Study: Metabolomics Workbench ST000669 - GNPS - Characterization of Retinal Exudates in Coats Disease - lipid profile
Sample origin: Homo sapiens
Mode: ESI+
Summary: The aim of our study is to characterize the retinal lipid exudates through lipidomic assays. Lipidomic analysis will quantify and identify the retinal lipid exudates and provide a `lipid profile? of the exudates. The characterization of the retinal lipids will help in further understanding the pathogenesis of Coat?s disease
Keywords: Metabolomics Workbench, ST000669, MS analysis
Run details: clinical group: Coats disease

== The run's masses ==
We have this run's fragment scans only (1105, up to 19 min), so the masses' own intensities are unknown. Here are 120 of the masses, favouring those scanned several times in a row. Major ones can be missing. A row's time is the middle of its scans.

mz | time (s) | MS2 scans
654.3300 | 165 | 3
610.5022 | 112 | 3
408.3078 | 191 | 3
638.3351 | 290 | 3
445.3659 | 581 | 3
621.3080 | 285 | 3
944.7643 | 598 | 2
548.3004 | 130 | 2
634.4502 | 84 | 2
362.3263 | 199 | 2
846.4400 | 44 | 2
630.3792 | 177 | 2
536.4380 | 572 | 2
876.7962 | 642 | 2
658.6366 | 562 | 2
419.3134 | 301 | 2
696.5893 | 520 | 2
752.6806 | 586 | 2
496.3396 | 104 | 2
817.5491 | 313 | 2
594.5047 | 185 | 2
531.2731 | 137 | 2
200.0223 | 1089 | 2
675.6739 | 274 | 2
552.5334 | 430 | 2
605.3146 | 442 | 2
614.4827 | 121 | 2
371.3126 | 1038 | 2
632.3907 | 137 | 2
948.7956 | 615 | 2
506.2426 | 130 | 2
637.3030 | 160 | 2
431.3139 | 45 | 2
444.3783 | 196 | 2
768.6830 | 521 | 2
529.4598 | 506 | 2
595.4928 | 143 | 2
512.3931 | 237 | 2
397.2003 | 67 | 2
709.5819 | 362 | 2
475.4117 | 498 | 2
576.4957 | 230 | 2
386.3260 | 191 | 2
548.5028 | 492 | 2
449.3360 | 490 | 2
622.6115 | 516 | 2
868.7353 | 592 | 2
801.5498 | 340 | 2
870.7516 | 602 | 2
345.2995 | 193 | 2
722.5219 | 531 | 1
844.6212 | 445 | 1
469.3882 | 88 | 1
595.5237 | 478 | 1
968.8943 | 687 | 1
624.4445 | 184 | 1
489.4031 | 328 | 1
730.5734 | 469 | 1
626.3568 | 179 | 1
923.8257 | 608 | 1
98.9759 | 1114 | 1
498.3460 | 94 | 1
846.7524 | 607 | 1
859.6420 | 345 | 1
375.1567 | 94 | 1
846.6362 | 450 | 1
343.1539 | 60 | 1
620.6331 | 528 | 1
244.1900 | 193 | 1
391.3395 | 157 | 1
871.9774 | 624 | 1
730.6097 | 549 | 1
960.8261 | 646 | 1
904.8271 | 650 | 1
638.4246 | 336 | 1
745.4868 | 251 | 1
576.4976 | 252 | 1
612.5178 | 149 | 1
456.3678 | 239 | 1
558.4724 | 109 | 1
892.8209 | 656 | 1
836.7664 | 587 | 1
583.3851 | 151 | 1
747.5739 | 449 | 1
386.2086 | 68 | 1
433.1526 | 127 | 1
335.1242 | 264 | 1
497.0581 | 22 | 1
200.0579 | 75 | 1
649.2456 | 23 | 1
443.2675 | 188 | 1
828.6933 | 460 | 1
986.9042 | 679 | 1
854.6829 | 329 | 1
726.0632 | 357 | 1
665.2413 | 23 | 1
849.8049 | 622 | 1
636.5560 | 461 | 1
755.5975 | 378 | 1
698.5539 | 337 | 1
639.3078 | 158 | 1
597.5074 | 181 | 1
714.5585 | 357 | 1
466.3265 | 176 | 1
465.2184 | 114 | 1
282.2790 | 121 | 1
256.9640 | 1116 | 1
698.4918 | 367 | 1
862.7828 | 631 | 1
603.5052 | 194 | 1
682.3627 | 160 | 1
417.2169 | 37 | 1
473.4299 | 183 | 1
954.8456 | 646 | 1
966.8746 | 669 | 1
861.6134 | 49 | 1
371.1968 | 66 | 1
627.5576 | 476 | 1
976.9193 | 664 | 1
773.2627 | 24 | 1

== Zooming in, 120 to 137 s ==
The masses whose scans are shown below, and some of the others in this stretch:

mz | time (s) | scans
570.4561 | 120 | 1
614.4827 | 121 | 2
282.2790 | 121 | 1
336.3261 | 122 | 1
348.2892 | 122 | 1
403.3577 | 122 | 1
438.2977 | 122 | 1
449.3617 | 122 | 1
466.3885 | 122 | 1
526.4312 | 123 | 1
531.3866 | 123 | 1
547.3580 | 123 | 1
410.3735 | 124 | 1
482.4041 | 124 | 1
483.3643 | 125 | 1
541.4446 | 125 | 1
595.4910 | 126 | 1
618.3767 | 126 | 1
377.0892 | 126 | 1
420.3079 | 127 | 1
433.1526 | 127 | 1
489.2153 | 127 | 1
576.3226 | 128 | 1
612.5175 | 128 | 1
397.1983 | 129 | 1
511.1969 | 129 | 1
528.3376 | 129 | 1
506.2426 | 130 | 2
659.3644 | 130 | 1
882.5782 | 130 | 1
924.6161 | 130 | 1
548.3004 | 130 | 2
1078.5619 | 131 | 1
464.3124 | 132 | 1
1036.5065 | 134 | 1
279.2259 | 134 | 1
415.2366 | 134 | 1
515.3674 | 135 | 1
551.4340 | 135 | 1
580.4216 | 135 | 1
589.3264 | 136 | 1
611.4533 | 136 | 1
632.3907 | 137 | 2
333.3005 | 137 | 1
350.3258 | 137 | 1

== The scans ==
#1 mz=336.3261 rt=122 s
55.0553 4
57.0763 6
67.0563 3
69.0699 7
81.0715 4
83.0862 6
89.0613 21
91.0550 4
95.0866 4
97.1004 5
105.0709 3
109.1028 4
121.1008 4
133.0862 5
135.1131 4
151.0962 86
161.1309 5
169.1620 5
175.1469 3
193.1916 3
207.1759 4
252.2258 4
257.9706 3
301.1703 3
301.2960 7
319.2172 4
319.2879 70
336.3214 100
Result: Small ions: 97.1004 C7H13+, 95.0866 C7H11+, 89.0613 C4H9O2+, 83.0862 C6H11+, 69.0699 C5H9+. No confident formula. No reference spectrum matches.

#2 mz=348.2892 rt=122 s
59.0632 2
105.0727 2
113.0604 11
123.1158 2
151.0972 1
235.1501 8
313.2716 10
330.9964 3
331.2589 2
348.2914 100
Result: Best ion formula, uncertain: C22H38NO2+.

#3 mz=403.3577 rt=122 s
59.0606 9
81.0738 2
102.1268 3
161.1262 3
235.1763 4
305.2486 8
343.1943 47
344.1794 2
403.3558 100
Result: The ion is C27H47O2+. Possibly formed in the source.

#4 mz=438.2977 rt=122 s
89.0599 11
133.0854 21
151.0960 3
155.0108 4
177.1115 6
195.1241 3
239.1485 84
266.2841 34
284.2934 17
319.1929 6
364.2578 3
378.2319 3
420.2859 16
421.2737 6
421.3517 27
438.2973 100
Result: Best ion formula, uncertain: C21H45NO6P+.

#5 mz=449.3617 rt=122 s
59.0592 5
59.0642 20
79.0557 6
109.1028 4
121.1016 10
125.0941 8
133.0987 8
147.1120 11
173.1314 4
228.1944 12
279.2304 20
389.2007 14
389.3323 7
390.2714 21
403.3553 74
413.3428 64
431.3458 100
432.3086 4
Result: Neutral losses: 2 H2O to 413.3428. Small ions: 147.1120 C6H15N2O2+, 121.1016 C9H13+, 79.0557 C6H7+, 59.0592 C2H7N2+. No confident formula. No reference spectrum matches.

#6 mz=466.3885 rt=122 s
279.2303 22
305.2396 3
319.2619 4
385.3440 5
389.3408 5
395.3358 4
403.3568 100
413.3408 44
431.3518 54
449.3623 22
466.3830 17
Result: Tentatively the lipid FA 28:4;O2 (C28H48O4, [M+NH4]+).
Peak formulas, by exact mass:
- 449.3623 = C28H49O4+
- 431.3518 = C28H47O3+
- 413.3408 = C28H45O2+
- 403.3568 = C27H47O2+
- 389.3408 = C26H45O2+
- 385.3440 = C27H45O+
- 319.2619 = C21H35O2+
- 279.2303 = C18H31O2+

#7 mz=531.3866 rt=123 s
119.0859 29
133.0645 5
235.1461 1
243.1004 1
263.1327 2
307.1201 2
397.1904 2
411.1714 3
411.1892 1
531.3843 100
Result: Likely formula C27H56O8 ([M+Na]+, ion C27H56NaO8+). This ion alone may not settle the call.
Peak formulas, by exact mass:
- 531.3843 = C27H56NaO8+ precursor
- 133.0645 = C9H9O+
- 119.0859 = C9H11+

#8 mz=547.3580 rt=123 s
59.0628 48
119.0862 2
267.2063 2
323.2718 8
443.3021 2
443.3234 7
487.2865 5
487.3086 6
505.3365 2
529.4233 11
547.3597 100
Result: Comes out with scan 7, and together they fit one molecule, C27H56O8, as [M+Na]+ there and [M+K]+ here. So this ion is probably C27H56KO8+.

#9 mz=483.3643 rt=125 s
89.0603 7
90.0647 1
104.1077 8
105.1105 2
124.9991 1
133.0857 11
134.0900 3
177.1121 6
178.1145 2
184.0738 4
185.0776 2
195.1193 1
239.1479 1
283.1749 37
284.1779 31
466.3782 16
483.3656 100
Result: Best ion formula, uncertain: C26H52NaO6+.

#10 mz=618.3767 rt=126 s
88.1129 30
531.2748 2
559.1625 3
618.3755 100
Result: Small ions: 88.1129 C5H14N+. Tentative formulas, best first: C38H52NO6+, score 0.14. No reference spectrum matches.

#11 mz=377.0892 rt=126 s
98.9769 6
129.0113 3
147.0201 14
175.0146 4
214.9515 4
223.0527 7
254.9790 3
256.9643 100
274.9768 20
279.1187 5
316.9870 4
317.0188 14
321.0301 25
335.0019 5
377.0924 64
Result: Likely iron adduct ion: FeC17H23NO5+.

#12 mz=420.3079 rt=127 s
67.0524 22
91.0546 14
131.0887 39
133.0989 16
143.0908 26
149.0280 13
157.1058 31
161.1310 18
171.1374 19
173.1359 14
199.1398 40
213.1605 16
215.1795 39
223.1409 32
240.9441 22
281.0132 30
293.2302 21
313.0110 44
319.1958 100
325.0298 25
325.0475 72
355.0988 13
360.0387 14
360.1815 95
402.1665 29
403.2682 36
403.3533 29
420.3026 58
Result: Small ions: 91.0546 C7H7+. No confident formula. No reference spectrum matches.

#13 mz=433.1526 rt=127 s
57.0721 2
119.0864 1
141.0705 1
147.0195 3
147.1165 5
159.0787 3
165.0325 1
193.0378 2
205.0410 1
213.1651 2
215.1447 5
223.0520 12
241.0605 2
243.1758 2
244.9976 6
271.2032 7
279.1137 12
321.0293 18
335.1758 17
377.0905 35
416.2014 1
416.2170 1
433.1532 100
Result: Neutral losses: C4H8 to 377.0905, H3PO4 to 335.1758. Tentative formulas, best first: C20H25N4O5S+, score 0.18. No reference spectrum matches.

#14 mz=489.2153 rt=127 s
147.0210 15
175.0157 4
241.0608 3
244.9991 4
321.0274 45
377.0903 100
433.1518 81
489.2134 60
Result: Best ion formula, uncertain: C23H39O7P2+. This ion alone may not settle the call.
Peak formulas, by exact mass:
- 489.2134 = C23H39O7P2+ precursor
- 433.1518 = C19H31O7P2+
- 377.0903 = C15H23O7P2+
- 321.0274 = C11H15O7P2+
- 147.0210 = C5H8O3P+

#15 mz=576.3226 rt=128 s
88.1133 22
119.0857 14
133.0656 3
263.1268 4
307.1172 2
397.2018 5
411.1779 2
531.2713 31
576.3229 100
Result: Neutral losses: C2H7N to 531.2713. Small ions: 119.0857 C9H11+, 88.1133 C5H14N+. No confident formula. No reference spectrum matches.

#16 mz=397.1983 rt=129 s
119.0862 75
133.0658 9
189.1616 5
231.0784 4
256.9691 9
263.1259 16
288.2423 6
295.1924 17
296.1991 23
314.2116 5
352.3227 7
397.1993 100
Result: Best ion formula, uncertain: C24H29O5+. This spectrum alone may not be enough to confirm it.
Peak formulas, by exact mass:
- 397.1993 = C24H29O5+ precursor
- 263.1259 = C15H19O4+
- 133.0658 = C9H9O+
- 119.0862 = C9H11+

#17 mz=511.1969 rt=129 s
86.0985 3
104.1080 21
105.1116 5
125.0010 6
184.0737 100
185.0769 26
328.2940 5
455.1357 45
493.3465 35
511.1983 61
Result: Neutral losses: C4H8 to 455.1357. Small ions: 104.1080 C5H14NO+. No confident formula. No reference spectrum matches.

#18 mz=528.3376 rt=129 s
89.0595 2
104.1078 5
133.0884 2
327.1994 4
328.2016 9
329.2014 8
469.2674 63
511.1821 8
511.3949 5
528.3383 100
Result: Likely formula C26H52NO6P ([M+Na]+, ion C26H52NNaO6P+).
Peak formulas, by exact mass:
- 528.3383 = C26H52NNaO6P+ precursor
- 469.2674 = C23H43NaO6P+
- 104.1078 = C5H14NO+

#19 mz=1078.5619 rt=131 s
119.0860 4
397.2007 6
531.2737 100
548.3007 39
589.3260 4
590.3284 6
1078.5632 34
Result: Best ion formula, uncertain: C66H80NO12+. This ion alone may not settle the call. Some main peaks are unassigned, so the spectrum may be mixed.

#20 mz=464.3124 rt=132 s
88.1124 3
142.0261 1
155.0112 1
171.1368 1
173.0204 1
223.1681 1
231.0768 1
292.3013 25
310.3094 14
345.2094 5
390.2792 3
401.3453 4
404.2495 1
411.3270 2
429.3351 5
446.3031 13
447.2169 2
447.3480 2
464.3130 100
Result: Probably LPE O-18:2, C23H46NO6P, as [M+H]+.
Peak formulas, by exact mass:
- 464.3130 = C23H47NO6P+ precursor
- 446.3031 = C23H45NO5P+
- 390.2792 = C20H41NO4P+
- 310.3094 = C20H40NO+
- 292.3013 = C20H38N+
- 171.1368 = C10H19O2+
- 155.0112 = C3H8O5P+
- 88.1124 = C5H14N+

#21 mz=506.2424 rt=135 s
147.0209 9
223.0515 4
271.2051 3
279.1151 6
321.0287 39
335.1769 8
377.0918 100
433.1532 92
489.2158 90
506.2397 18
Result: Likely formula C23H38O7P2 ([M+NH4]+, ion C23H42NO7P2+).
Chance of each structure for C23H38O7P2 [M+NH4]+:
- CC(C)(C)c1cc(C(C)(C)C)c(OP2OCC3(CO2)COP(=O)(O)OC3)c(C(C)(C)C)c1 (in silico) (0.18)
- none of these (0.82)
Peak formulas, by exact mass:
- 506.2397 = C23H42NO7P2+ precursor
- 489.2158 = C23H39O7P2+
- 433.1532 = C19H31O7P2+
- 377.0918 = C15H23O7P2+
- 321.0287 = C11H15O7P2+
- 279.1151 = C15H20O3P+
- 147.0209 = C5H8O3P+

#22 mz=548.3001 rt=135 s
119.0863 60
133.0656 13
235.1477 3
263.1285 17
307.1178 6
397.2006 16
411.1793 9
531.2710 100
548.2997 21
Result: Likely formula C33H38O6 ([M+NH4]+, ion C33H42NO6+).
Peak formulas, by exact mass:
- 548.2997 = C33H42NO6+ precursor
- 531.2710 = C33H39O6+
- 411.1793 = C24H27O6+
- 397.2006 = C24H29O5+
- 307.1178 = C16H19O6+
- 263.1285 = C15H19O4+
- 133.0656 = C9H9O+
- 119.0863 = C9H11+

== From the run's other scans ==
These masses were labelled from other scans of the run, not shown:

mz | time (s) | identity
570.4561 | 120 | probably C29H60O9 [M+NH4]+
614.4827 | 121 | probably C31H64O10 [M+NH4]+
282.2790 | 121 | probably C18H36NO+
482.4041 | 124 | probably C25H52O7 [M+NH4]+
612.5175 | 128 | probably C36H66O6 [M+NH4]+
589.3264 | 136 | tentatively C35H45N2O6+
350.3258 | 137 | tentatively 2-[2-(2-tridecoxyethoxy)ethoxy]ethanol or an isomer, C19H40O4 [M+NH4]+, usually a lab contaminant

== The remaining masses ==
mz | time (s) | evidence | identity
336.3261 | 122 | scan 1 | unlabelled
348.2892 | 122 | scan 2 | tentatively C22H38NO2+
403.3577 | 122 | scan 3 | probably C27H47O2+
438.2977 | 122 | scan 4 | tentatively C21H45NO6P+
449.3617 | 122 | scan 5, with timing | probably [M+H]+ of the molecule that gives 466.3885 (tentatively FA 28:4;O2)
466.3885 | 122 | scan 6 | tentatively FA 28:4;O2, C28H48O4 [M+NH4]+
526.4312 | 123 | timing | probably [M+NH4]+ of the molecule that gives 531.3866 (C27H56O8)
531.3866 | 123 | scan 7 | probably C27H56O8 [M+Na]+
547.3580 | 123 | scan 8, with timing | probably [M+K]+ of the molecule that gives 531.3866 (C27H56O8)
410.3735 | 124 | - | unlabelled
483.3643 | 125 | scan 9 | tentatively C26H52NaO6+
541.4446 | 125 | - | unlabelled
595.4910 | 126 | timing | probably [M+H]+ of the molecule that gives 612.5175 (C36H66O6)
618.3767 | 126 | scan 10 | unlabelled
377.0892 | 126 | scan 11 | probably an iron adduct ion
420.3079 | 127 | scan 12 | unlabelled
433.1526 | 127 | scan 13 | unlabelled
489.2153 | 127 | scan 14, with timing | probably [M+H]+ of the molecule that gives 506.2426 (C23H38O7P2)
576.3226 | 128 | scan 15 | unlabelled
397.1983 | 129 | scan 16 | tentatively C24H29O5+
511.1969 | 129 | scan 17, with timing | probably [M+Na]+ of the molecule that gives 506.2426 (C23H38O7P2)
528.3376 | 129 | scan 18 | probably C26H52NO6P [M+Na]+
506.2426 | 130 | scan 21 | probably C23H38O7P2 [M+NH4]+
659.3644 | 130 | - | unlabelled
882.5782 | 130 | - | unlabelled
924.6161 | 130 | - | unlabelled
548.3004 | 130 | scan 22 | probably C33H38O6 [M+NH4]+
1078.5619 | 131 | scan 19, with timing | probably [2M+NH4]+ of the molecule that gives 548.3004 (C33H38O6)
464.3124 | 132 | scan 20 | likely LPE O-18:2, C23H46NO6P [M+H]+
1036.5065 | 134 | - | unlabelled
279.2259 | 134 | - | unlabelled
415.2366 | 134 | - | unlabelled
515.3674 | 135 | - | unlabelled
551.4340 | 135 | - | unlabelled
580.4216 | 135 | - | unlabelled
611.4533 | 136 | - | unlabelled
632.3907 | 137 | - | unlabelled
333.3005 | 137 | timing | probably [M+H]+ of the molecule that gives 350.3258 (tentatively 2-[2-(2-tridecoxyethoxy)ethoxy]ethanol or an isomer), usually a lab contaminant

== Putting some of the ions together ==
- At 122 s, 2 masses probably come from one molecule, tentatively FA 28:4;O2 (C28H48O4): 466.3885 [M+NH4]+ and 449.3617 [M+H]+.
- At 123 s, 3 masses probably come from one molecule, C27H56O8: 531.3866 [M+Na]+, 526.4312 [M+NH4]+ and 547.3580 [M+K]+.
- At 128 s, 2 masses probably come from one molecule, C36H66O6: 612.5175 [M+NH4]+ and 595.4910 [M+H]+.
- At 130 s, 3 masses probably come from one molecule, C23H38O7P2: 506.2426 [M+NH4]+, 489.2153 [M+H]+ and 511.1969 [M+Na]+.
- At 130 s, 2 masses probably come from one molecule, C33H38O6: 548.3004 [M+NH4]+ and 1078.5619 [2M+NH4]+.
- At 137 s, 2 masses probably come from one molecule, tentatively 2-[2-(2-tridecoxyethoxy)ethoxy]ethanol or an isomer (C19H40O4), usually a lab contaminant: 350.3258 [M+NH4]+ and 333.3005 [M+H]+.